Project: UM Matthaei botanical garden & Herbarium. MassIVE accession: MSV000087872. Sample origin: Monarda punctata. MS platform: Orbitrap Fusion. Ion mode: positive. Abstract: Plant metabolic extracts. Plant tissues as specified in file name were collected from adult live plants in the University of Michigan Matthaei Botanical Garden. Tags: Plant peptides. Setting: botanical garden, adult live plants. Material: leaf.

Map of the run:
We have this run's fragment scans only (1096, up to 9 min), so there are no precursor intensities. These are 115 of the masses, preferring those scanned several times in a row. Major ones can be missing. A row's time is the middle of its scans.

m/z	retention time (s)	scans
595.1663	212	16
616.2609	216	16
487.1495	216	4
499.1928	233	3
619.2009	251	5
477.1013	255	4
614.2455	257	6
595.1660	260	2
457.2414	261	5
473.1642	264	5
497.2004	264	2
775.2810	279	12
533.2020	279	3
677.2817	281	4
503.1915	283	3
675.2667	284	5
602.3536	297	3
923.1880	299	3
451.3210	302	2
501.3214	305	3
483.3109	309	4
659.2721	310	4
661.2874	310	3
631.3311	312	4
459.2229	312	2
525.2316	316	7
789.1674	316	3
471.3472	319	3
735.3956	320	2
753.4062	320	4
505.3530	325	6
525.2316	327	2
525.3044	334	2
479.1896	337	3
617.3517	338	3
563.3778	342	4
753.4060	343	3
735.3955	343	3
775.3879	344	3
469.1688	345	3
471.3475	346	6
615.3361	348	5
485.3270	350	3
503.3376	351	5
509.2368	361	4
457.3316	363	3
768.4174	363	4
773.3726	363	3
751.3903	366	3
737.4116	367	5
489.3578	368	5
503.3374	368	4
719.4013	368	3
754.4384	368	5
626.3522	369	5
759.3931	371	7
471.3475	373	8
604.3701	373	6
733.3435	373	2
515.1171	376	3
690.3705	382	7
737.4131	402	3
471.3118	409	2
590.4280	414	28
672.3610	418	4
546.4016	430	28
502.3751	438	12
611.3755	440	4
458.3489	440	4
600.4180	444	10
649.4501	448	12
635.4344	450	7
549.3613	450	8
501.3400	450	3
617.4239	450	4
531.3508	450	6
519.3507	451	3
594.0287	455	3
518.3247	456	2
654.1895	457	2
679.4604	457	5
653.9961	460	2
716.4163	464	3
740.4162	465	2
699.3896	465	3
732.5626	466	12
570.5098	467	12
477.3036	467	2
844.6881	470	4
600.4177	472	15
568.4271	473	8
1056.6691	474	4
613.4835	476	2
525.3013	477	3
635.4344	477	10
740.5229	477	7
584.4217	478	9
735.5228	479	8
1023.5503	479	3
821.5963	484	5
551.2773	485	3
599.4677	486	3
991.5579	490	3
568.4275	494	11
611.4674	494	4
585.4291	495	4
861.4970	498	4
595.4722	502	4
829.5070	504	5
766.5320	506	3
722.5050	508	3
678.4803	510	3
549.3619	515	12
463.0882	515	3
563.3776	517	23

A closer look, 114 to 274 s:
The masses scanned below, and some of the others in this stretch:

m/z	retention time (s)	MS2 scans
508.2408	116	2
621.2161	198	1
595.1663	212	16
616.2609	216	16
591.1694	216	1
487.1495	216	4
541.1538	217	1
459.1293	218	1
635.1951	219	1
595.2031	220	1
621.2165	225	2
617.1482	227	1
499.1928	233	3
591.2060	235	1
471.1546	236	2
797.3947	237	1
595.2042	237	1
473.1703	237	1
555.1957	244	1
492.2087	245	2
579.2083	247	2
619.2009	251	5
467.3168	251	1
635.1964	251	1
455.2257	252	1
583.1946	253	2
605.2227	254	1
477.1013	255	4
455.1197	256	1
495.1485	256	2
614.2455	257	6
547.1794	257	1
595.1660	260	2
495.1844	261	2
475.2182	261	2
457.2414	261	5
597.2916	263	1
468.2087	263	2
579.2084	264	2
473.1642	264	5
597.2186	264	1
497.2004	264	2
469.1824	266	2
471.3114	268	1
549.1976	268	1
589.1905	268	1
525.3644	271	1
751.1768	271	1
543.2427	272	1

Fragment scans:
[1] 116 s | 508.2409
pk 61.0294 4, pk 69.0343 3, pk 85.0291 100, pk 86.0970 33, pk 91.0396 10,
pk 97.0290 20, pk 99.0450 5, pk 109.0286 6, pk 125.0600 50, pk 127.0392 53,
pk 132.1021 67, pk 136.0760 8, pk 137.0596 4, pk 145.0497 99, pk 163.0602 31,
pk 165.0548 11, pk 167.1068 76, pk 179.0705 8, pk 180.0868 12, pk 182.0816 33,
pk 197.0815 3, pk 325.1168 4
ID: Ion formula C22H38NO12+; adduct and structure open. Estimated probability 0.96.
Assigned peaks:
  m/z 61.0294 C2H5O2+
  m/z 85.0291 C4H5O2+
  m/z 91.0396 C3H7O3+
  m/z 97.0290 C5H5O2+
  m/z 99.0450 C5H7O2+
  m/z 109.0286 C6H5O2+
  m/z 125.0600 C7H9O2+
  m/z 127.0392 C6H7O3+
  m/z 145.0497 C6H9O4+
  m/z 163.0602 C6H11O5+
  m/z 165.0548 C9H9O3+
  m/z 167.1068 C10H15O2+
  m/z 179.0705 C10H11O3+
  m/z 180.0868 C6H14NO5+
  m/z 182.0816 C9H12NO3+

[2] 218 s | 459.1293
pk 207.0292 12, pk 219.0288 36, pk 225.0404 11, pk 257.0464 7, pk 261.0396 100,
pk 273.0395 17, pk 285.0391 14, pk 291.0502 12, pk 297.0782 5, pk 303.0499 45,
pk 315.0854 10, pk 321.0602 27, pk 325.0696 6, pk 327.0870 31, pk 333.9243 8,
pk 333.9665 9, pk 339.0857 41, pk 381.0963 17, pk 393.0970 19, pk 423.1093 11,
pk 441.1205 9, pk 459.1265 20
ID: Ion formula C23H23O10+; adduct and structure open. Estimated probability 0.99.
Assigned peaks:
  m/z 207.0292 C10H7O5+
  m/z 219.0288 C11H7O5+
  m/z 225.0404 C10H9O6+
  m/z 261.0396 C13H9O6+ (C10H14O4 lost)
  m/z 273.0395 C14H9O6+ (C9H14O4 lost)
  m/z 285.0391 C15H9O6+ (C8H14O4 lost)
  m/z 291.0502 C14H11O7+ (C9H12O3 lost)
  m/z 303.0499 C15H11O7+ (C8H12O3 lost)
  m/z 321.0602 C15H13O8+ (C8H10O2 lost)
  m/z 327.0870 C18H15O6+ (C5H8O4 lost)
  m/z 339.0857 C19H15O6+ (C4H8O4 lost)
  m/z 381.0963 C21H17O7+ (C2H6O3 lost)
  m/z 393.0970 C22H17O7+
  m/z 423.1093 C23H19O8+ (2 H2O lost)
  m/z 441.1205 C23H21O9+ (H2O lost)
  m/z 459.1265 precursor

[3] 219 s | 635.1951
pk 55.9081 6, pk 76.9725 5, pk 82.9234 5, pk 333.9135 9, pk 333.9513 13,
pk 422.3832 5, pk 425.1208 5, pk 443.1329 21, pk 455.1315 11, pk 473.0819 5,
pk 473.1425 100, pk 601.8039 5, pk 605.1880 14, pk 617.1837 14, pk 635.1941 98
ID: Likely formula C28H36O15 ([M+Na]+, ion C28H36NaO15+). Estimated probability 0.91.
Assigned peaks:
  m/z 425.1208 C21H22NaO8+
  m/z 455.1315 C22H24NaO9+ (C6H12O6 lost)
  m/z 473.1425 C22H26NaO10+ (C6H10O5 lost)
  m/z 617.1837 C28H34NaO14+ (H2O lost)
  m/z 635.1941 precursor

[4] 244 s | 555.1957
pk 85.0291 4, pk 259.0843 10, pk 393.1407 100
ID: Ranked ion formulas (unconfirmed): C26H32N2NaO10+ 0.43.

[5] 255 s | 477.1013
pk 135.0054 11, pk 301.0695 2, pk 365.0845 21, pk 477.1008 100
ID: Ion formula probably C20H22NaO12+. This scan alone may not settle the call. Estimated probability 0.79.
Assigned peaks:
  m/z 135.0054 C5H4NaO3+
  m/z 301.0695 C14H14NaO6+ (C6H8O6 lost)
  m/z 365.0845 C15H18NaO9+ (C5H4O3 lost)
  m/z 477.1008 precursor
Structure candidates for C20H22O12 [M+Na]+, most likely first:
  COc1cc(C(=O)OCC2OC(Oc3coccc3=O)C(O)C(O)C2O)cc(OC)c1O (12%)
  none of these (88%)

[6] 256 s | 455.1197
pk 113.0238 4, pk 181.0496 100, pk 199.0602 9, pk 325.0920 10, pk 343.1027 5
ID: Tentatively COc1cc(C(=O)OCC2OC(Oc3coccc3=O)C(O)C(O)C2O)cc(OC)c1O or a related isomer (C20H22O12, [M+H]+). Estimated probability 0.50. Class: Tannins.
Assigned peaks:
  m/z 181.0496 C9H9O4+
  m/z 199.0602 C9H11O5+
  m/z 325.0920 C15H17O8+ (C5H6O4 lost)
  m/z 343.1027 C15H19O9+ (C5H4O3 lost)
Structure candidates for C20H22O12 [M+H]+, most likely first:
  COc1cc(C(=O)OCC2OC(Oc3coccc3=O)C(O)C(O)C2O)cc(OC)c1O (41%)
  none of these (59%)

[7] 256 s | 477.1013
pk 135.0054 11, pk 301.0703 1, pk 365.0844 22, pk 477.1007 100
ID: Elutes with scan 6, and together they fit one molecule, C20H22O12, as [M+H]+ there and [M+Na]+ here. The ion is then C20H22NaO12+.
Assigned peaks:
  m/z 135.0054 C5H4NaO3+
  m/z 301.0703 C16H13O6+ (C4H9NaO6 lost)
  m/z 365.0844 C15H18NaO9+ (C5H4O3 lost)
  m/z 477.1007 precursor
Structure candidates for C20H22O12 [M+Na]+, most likely first:
  COc1cc(C(=O)OCC2OC(Oc3coccc3=O)C(O)C(O)C2O)cc(OC)c1O (16%)
  none of these (84%)

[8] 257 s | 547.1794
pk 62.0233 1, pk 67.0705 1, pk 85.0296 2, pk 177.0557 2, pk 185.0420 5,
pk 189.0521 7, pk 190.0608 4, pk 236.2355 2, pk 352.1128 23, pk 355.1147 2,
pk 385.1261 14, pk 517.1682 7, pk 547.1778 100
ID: Likely formula C25H32O12 ([M+Na]+, ion C25H32NaO12+). Estimated probability 0.98.
Assigned peaks:
  m/z 177.0557 C10H9O3+
  m/z 185.0420 C6H10NaO5+
  m/z 189.0521 C9H10NaO3+
  m/z 190.0608 C9H11NaO3+•
  m/z 352.1128 C15H21NaO8+•
  m/z 355.1147 C18H20NaO6+ (C7H12O6 lost)
  m/z 385.1261 C19H22NaO7+ (C6H10O5 lost)
  m/z 517.1682 C24H30NaO11+ (CH2O lost)
  m/z 547.1778 precursor
Structure candidates for C25H32O12 [M+Na]+, most likely first:
  COc1cc(C(=O)C(CO)Oc2ccc(CCCO)cc2OC2OC(CO)C(O)C(O)C2O)ccc1O (in silico) (17%)
  none of these (83%)

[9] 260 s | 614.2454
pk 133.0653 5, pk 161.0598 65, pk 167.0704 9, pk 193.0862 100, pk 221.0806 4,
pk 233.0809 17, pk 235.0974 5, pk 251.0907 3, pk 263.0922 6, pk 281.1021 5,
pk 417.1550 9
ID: Likely formula C28H36O14 ([M+NH4]+, ion C28H40NO14+). Estimated probability 1.00.
Assigned peaks:
  m/z 133.0653 C9H9O+
  m/z 161.0598 C10H9O2+
  m/z 167.0704 C9H11O3+
  m/z 193.0862 C11H13O3+
  m/z 221.0806 C12H13O4+
  m/z 233.0809 C13H13O4+
  m/z 235.0974 C13H15O4+
  m/z 263.0922 C14H15O5+
  m/z 281.1021 C14H17O6+
  m/z 417.1550 C22H25O8+ (C6H15NO6 lost)
Structure candidates for C28H36O14 [M+NH4]+, most likely first:
  COc1cc(C2OCC3C(c4cc(OC)c(OC5OC(CO)C(O)C(O)C5O)c(OC)c4)OCC23O)cc(OC)c1O (in silico) (9%)
  COc1cc(C2OCC3(O)C(c4cc(OC)c(OC5OC(CO)C(O)C(O)C5O)c(OC)c4)OCC23)cc(OC)c1O (in silico) (7%)
  none of these (84%)

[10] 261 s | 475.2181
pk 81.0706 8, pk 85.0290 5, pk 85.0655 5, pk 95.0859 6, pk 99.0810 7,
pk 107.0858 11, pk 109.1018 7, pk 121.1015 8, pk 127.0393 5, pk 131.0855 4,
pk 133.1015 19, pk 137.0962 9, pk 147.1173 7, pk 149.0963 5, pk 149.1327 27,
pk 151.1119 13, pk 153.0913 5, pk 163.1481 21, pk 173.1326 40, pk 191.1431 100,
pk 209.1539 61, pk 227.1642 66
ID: Ion formula C22H35O11+; adduct and structure open. Estimated probability 0.95.
Assigned peaks:
  m/z 81.0706 C6H9+
  m/z 85.0290 C4H5O2+
  m/z 85.0655 C5H9O+
  m/z 95.0859 C7H11+
  m/z 99.0810 C6H11O+
  m/z 107.0858 C8H11+
  m/z 109.1018 C8H13+
  m/z 121.1015 C9H13+
  m/z 127.0393 C6H7O3+
  m/z 131.0855 C10H11+
  m/z 133.1015 C10H13+
  m/z 137.0962 C9H13O+
  m/z 147.1173 C11H15+
  m/z 149.0963 C10H13O+
  m/z 149.1327 C11H17+
  m/z 151.1119 C10H15O+
  m/z 153.0913 C9H13O2+
  m/z 163.1481 C12H19+
  m/z 173.1326 C13H17+
  m/z 191.1431 C13H19O+
  m/z 209.1539 C13H21O2+
  m/z 227.1642 C13H23O3+

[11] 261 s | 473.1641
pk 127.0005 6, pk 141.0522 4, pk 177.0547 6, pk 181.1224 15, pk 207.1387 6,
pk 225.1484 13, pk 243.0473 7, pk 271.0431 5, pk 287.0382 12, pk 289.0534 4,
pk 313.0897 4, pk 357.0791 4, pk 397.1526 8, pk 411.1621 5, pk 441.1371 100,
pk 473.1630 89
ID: Ion formula probably C19H30NaO12+. Estimated probability 0.65.
Assigned peaks:
  m/z 127.0005 C3H4NaO4+
  m/z 177.0547 C10H9O3+
  m/z 181.1224 C11H17O2+
  m/z 207.1387 C13H19O2+
  m/z 225.1484 C13H21O3+
  m/z 243.0473 C8H12NaO7+
  m/z 271.0431 C9H12NaO8+
  m/z 287.0382 C9H12NaO9+ (C10H18O3 lost)
  m/z 289.0534 C9H14NaO9+ (C10H16O3 lost)
  m/z 313.0897 C12H18NaO8+ (C7H12O4 lost)
  m/z 411.1621 C18H28NaO9+ (CH2O3 lost)
  m/z 441.1371 C18H26NaO11+ (CH4O lost)
  m/z 473.1630 precursor

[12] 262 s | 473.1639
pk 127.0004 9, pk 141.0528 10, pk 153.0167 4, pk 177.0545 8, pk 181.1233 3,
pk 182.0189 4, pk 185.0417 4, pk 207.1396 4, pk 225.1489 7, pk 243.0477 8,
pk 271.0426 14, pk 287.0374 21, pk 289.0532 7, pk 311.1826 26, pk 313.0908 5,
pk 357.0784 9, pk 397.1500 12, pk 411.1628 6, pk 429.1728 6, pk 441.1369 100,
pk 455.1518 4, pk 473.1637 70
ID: Ion formula probably C19H30NaO12+. Estimated probability 0.65.
Assigned peaks:
  m/z 127.0004 C3H4NaO4+
  m/z 141.0528 C5H10NaO3+
  m/z 177.0545 C10H9O3+
  m/z 225.1489 C13H21O3+
  m/z 243.0477 C8H12NaO7+
  m/z 271.0426 C9H12NaO8+
  m/z 287.0374 C9H12NaO9+ (C10H18O3 lost)
  m/z 289.0532 C9H14NaO9+ (C10H16O3 lost)
  m/z 311.1826 C15H28NaO5+ (C4H2O7 lost)
  m/z 313.0908 C12H18NaO8+ (C7H12O4 lost)
  m/z 357.0784 C13H18NaO10+ (C6H12O2 lost)
  m/z 397.1500 C19H25O9+
  m/z 411.1628 C18H28NaO9+ (CH2O3 lost)
  m/z 429.1728 C18H30NaO10+ (CO2 lost)
  m/z 441.1369 C18H26NaO11+ (CH4O lost)
  m/z 455.1518 C19H28NaO11+ (H2O lost)
  m/z 473.1637 precursor

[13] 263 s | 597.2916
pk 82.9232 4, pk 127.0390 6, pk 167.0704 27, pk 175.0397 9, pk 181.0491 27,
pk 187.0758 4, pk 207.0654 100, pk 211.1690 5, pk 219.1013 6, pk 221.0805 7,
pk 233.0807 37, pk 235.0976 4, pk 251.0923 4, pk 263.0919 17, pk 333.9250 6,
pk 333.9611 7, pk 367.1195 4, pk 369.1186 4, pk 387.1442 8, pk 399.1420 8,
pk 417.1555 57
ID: Ion formula probably C30H45O12+. Estimated probability 0.53.
Assigned peaks:
  m/z 127.0390 C6H7O3+
  m/z 167.0704 C9H11O3+
  m/z 175.0397 C10H7O3+
  m/z 181.0491 C9H9O4+
  m/z 207.0654 C11H11O4+
  m/z 211.1690 C13H23O2+
  m/z 219.1013 C13H15O3+
  m/z 221.0805 C12H13O4+
  m/z 233.0807 C13H13O4+
  m/z 235.0976 C13H15O4+
  m/z 251.0923 C13H15O5+
  m/z 263.0919 C14H15O5+
  m/z 369.1186 C17H21O9+
Structure candidates for C30H44O12 [M+H]+, most likely first:
  COc1cc(C=CC(=O)OCC2OC(OC3CC(C)C(O)(C=CC(C)O)C(C)(C)C3)C(O)C(O)C2O)cc(OC)c1O (35%)
  none of these (65%)

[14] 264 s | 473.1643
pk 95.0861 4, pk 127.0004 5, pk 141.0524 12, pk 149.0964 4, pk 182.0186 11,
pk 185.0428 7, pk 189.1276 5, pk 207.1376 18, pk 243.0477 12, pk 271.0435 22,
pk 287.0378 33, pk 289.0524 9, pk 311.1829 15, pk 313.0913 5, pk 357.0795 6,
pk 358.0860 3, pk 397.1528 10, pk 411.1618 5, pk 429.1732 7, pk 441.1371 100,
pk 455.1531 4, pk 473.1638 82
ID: Ion formula probably C19H30NaO12+. Estimated probability 0.65.
Assigned peaks:
  m/z 95.0861 C7H11+
  m/z 127.0004 C3H4NaO4+
  m/z 141.0524 C5H10NaO3+
  m/z 149.0964 C10H13O+
  m/z 185.0428 C6H10NaO5+
  m/z 189.1276 C13H17O+
  m/z 207.1376 C13H19O2+
  m/z 243.0477 C8H12NaO7+
  m/z 271.0435 C9H12NaO8+
  m/z 287.0378 C9H12NaO9+ (C10H18O3 lost)
  m/z 289.0524 C9H14NaO9+ (C10H16O3 lost)
  m/z 311.1829 C15H28NaO5+ (C4H2O7 lost)
  m/z 313.0913 C14H17O8+
  m/z 357.0795 C13H18NaO10+ (C6H12O2 lost)
  m/z 411.1618 C18H28NaO9+ (CH2O3 lost)
  m/z 429.1732 C18H30NaO10+ (CO2 lost)
  m/z 441.1371 C18H26NaO11+ (CH4O lost)
  m/z 455.1531 C19H28NaO11+ (H2O lost)
  m/z 473.1638 precursor

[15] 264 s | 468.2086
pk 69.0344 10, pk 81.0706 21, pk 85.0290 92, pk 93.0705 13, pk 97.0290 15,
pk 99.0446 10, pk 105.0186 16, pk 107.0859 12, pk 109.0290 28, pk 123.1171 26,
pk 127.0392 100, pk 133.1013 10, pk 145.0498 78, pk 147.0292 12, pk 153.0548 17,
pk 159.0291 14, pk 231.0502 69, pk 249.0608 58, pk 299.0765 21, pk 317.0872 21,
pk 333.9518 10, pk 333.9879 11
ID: Likely formula C19H30O12 ([M+NH4]+, ion C19H34NO12+). Estimated probability 0.92.
Assigned peaks:
  m/z 69.0344 C4H5O+
  m/z 81.0706 C6H9+
  m/z 85.0290 C4H5O2+
  m/z 93.0705 C7H9+
  m/z 97.0290 C5H5O2+
  m/z 99.0446 C5H7O2+
  m/z 105.0186 C3H5O4+
  m/z 107.0859 C8H11+
  m/z 109.0290 C6H5O2+
  m/z 123.1171 C9H15+
  m/z 127.0392 C6H7O3+
  m/z 133.1013 C10H13+
  m/z 145.0498 C6H9O4+
  m/z 147.0292 C5H7O5+
  m/z 153.0548 C8H9O3+
  m/z 159.0291 C6H7O5+
  m/z 231.0502 C9H11O7+
  m/z 249.0608 C9H13O8+

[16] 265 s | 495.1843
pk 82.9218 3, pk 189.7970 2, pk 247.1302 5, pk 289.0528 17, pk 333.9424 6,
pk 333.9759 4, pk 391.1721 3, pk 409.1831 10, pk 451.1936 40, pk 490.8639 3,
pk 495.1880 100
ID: Ranked ion formulas (unconfirmed): C22H32NaO11+ 0.55. Top candidate: [M+Na]+ of C22H32O11. Assuming C22H32NaO11+: assigned ions: 451.1936 C21H32NaO9+, 409.1831 C19H30NaO8+, 391.1721 C19H28NaO7+, 289.0528 C9H14NaO9+, 247.1302 C13H20NaO3+. Neutral losses: CO2 to 451.1936, C3H2O3 to 409.1831.

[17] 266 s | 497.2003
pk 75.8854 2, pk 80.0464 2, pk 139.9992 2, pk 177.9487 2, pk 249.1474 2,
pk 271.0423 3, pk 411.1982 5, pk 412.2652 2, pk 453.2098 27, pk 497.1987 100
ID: Likely formula C22H34O11 ([M+Na]+, ion C22H34NaO11+). Estimated probability 0.88.
Assigned peaks:
  m/z 249.1474 C13H22NaO3+
  m/z 271.0423 C9H12NaO8+
  m/z 411.1982 C19H32NaO8+ (C3H2O3 lost)
  m/z 453.2098 C21H34NaO9+ (CO2 lost)
  m/z 497.1987 precursor

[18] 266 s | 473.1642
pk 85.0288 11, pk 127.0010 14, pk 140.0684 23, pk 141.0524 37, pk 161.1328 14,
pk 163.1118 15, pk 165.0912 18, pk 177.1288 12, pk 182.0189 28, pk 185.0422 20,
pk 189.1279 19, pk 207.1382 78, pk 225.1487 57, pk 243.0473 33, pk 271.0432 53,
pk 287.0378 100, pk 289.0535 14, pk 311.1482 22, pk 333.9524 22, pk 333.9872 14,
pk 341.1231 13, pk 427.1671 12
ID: Comes out with scan 15, and together they fit one molecule, C19H30O12, as [M+NH4]+ there and [M+Na]+ here. The ion is then C19H30NaO12+.
Assigned peaks:
  m/z 85.0288 C4H5O2+
  m/z 127.0010 C3H4NaO4+
  m/z 141.0524 C5H10NaO3+
  m/z 161.1328 C12H17+
  m/z 163.1118 C11H15O+
  m/z 165.0912 C10H13O2+
  m/z 185.0422 C6H10NaO5+
  m/z 189.1279 C13H17O+
  m/z 207.1382 C13H19O2+
  m/z 225.1487 C13H21O3+
  m/z 243.0473 C8H12NaO7+
  m/z 271.0432 C9H12NaO8+
  m/z 287.0378 C9H12NaO9+ (C10H18O3 lost)
  m/z 289.0535 C9H14NaO9+ (C10H16O3 lost)
  m/z 341.1231 C16H21O8+

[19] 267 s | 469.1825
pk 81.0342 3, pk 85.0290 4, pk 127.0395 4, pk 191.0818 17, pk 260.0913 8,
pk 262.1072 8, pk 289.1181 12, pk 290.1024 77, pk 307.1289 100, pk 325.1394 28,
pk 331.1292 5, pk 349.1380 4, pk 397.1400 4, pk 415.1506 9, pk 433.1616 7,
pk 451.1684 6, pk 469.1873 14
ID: Ion formula probably C21H29N2O10+. This scan alone may not settle the call. Estimated probability 0.82.
Assigned peaks:
  m/z 85.0290 C4H5O2+
  m/z 127.0395 C6H7O3+
  m/z 191.0818 C10H11N2O2+
  m/z 260.0913 C14H14NO4+
  m/z 262.1072 C14H16NO4+
  m/z 289.1181 C15H17N2O4+ (C6H12O6 lost)
  m/z 290.1024 C15H16NO5+ (C6H13NO5 lost)
  m/z 307.1289 C15H19N2O5+ (C6H10O5 lost)
  m/z 325.1394 C15H21N2O6+ (C6H8O4 lost)
  m/z 331.1292 C17H19N2O5+ (C4H10O5 lost)
  m/z 397.1400 C21H21N2O6+
  m/z 415.1506 C21H23N2O7+ (3 H2O lost)
  m/z 433.1616 C21H25N2O8+ (2 H2O lost)
  m/z 469.1873 precursor

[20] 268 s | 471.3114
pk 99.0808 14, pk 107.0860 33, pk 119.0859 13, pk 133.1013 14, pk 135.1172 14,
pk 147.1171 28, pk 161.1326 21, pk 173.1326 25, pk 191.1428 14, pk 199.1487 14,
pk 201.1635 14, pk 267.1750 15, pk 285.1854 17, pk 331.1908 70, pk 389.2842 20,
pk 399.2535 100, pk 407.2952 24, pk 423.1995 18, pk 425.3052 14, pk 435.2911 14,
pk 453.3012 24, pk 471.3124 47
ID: Ion formula C29H43O5+; adduct and structure open. Estimated probability 1.00.
Assigned peaks:
  m/z 99.0808 C6H11O+
  m/z 107.0860 C8H11+
  m/z 119.0859 C9H11+
  m/z 133.1013 C10H13+
  m/z 135.1172 C10H15+
  m/z 147.1171 C11H15+
  m/z 161.1326 C12H17+
  m/z 173.1326 C13H17+
  m/z 191.1428 C13H19O+
  m/z 199.1487 C15H19+
  m/z 201.1635 C15H21+
  m/z 267.1750 C19H23O+
  m/z 285.1854 C19H25O2+ (C10H18O3 lost)
  m/z 331.1908 C20H27O4+ (C9H16O lost)
  m/z 389.2842 C28H37O+
  m/z 399.2535 C25H35O4+ (C4H8O lost)
  m/z 407.2952 C28H39O2+ (CH2O2 + H2O lost)
  m/z 425.3052 C28H41O3+ (CH2O2 lost)
  m/z 435.2911 C29H39O3+ (2 H2O lost)
  m/z 453.3012 C29H41O4+ (H2O lost)
  m/z 471.3124 precursor

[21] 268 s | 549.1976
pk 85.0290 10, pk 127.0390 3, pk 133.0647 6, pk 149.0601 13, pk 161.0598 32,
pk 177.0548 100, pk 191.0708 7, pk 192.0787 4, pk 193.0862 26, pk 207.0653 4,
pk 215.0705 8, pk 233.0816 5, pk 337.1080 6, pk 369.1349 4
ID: Ion formula C27H33O12+; adduct and structure open. Estimated probability 1.00.
Assigned peaks:
  m/z 85.0290 C4H5O2+
  m/z 133.0647 C9H9O+
  m/z 149.0601 C9H9O2+
  m/z 161.0598 C10H9O2+
  m/z 177.0548 C10H9O3+
  m/z 191.0708 C11H11O3+
  m/z 193.0862 C11H13O3+
  m/z 207.0653 C11H11O4+
  m/z 215.0705 C13H11O3+
  m/z 233.0816 C13H13O4+
  m/z 337.1080 C20H17O5+
  m/z 369.1349 C21H21O6+ (C6H12O6 lost)

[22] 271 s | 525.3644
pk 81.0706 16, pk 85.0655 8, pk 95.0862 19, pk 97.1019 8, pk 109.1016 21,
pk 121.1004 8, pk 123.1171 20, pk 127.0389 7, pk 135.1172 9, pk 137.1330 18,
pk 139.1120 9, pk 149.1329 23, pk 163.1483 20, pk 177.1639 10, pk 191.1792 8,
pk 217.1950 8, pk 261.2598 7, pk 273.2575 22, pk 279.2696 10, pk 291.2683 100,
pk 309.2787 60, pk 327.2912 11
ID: Ranked ion formulas (unconfirmed): C27H49N4O6+ 0.11. By mass alone: 163.1483 C12H19+, 149.1329 C11H17+, 139.1120 C9H15O+, 137.1330 C10H17+, 135.1172 C10H15+, 127.0389 C6H7O3+, 123.1171 C9H15+, 109.1016 C8H13+, 97.1019 C7H13+, 95.0862 C7H11+, 85.0655 C5H9O+, 81.0706 C6H9+.

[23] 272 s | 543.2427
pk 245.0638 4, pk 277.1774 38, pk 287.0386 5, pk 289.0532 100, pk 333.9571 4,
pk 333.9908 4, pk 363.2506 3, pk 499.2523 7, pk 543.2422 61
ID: Likely formula C24H40O12 ([M+Na]+, ion C24H40NaO12+). Estimated probability 0.94.
Assigned peaks:
  m/z 277.1774 C15H26NaO3+
  m/z 287.0386 C9H12NaO9+
  m/z 289.0532 C9H14NaO9+
  m/z 499.2523 C23H40NaO10+ (CO2 lost)
  m/z 543.2422 precursor

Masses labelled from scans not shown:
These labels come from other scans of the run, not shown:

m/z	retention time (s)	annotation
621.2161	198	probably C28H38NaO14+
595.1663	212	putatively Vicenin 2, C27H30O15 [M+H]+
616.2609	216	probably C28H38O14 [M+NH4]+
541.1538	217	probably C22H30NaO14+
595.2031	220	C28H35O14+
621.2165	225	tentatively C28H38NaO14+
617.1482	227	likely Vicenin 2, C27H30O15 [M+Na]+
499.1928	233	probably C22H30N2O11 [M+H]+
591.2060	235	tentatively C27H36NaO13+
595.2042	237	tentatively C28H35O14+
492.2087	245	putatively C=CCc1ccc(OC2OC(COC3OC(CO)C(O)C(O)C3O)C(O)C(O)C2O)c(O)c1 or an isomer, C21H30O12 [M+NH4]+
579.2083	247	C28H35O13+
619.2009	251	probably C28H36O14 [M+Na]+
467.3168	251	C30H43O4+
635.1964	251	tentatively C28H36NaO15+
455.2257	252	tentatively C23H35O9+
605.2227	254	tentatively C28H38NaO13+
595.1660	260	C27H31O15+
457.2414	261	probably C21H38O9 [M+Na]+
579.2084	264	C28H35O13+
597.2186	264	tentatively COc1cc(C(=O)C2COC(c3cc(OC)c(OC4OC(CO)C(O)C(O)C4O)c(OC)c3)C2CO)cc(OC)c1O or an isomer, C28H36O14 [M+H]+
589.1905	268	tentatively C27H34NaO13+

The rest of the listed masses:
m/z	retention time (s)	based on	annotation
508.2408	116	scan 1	C22H38NO12+
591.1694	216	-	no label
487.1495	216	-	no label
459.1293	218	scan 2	C23H23O10+
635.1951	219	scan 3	probably C28H36O15 [M+Na]+
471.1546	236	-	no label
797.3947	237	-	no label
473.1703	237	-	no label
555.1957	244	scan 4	no label
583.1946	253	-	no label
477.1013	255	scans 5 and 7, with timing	probably [M+Na]+ of the molecule that gives 455.1197 (C20H22O12)
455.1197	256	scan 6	tentatively COc1cc(C(=O)OCC2OC(Oc3coccc3=O)C(O)C(O)C2O)cc(OC)c1O or an isomer, C20H22O12 [M+H]+
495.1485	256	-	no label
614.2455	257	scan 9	probably C28H36O14 [M+NH4]+
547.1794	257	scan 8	probably C25H32O12 [M+Na]+
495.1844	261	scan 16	no label
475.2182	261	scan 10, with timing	probably [M+H]+ of the molecule that gives 497.2004 (C22H34O11)
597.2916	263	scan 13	tentatively C30H45O12+
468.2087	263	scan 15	probably C19H30O12 [M+NH4]+
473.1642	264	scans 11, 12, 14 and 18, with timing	probably [M+Na]+ of the molecule that gives 468.2087 (C19H30O12)
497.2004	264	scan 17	probably C22H34O11 [M+Na]+
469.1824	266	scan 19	tentatively C21H29N2O10+
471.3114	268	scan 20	C29H43O5+
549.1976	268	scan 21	C27H33O12+
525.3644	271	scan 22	no label
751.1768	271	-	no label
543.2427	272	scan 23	probably C24H40O12 [M+Na]+

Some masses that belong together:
- At 256 s, 2 masses probably come from one molecule, tentatively COc1cc(C(=O)OCC2OC(Oc3coccc3=O)C(O)C(O)C2O)cc(OC)c1O or an isomer (C20H22O12): 455.1197 [M+H]+ and 477.1013 [M+Na]+.
- At 263 s, 2 masses probably come from one molecule, C19H30O12: 468.2087 [M+NH4]+ and 473.1642 [M+Na]+.
- At 264 s, 2 masses probably come from one molecule, C22H34O11: 497.2004 [M+Na]+ and 475.2182 [M+H]+.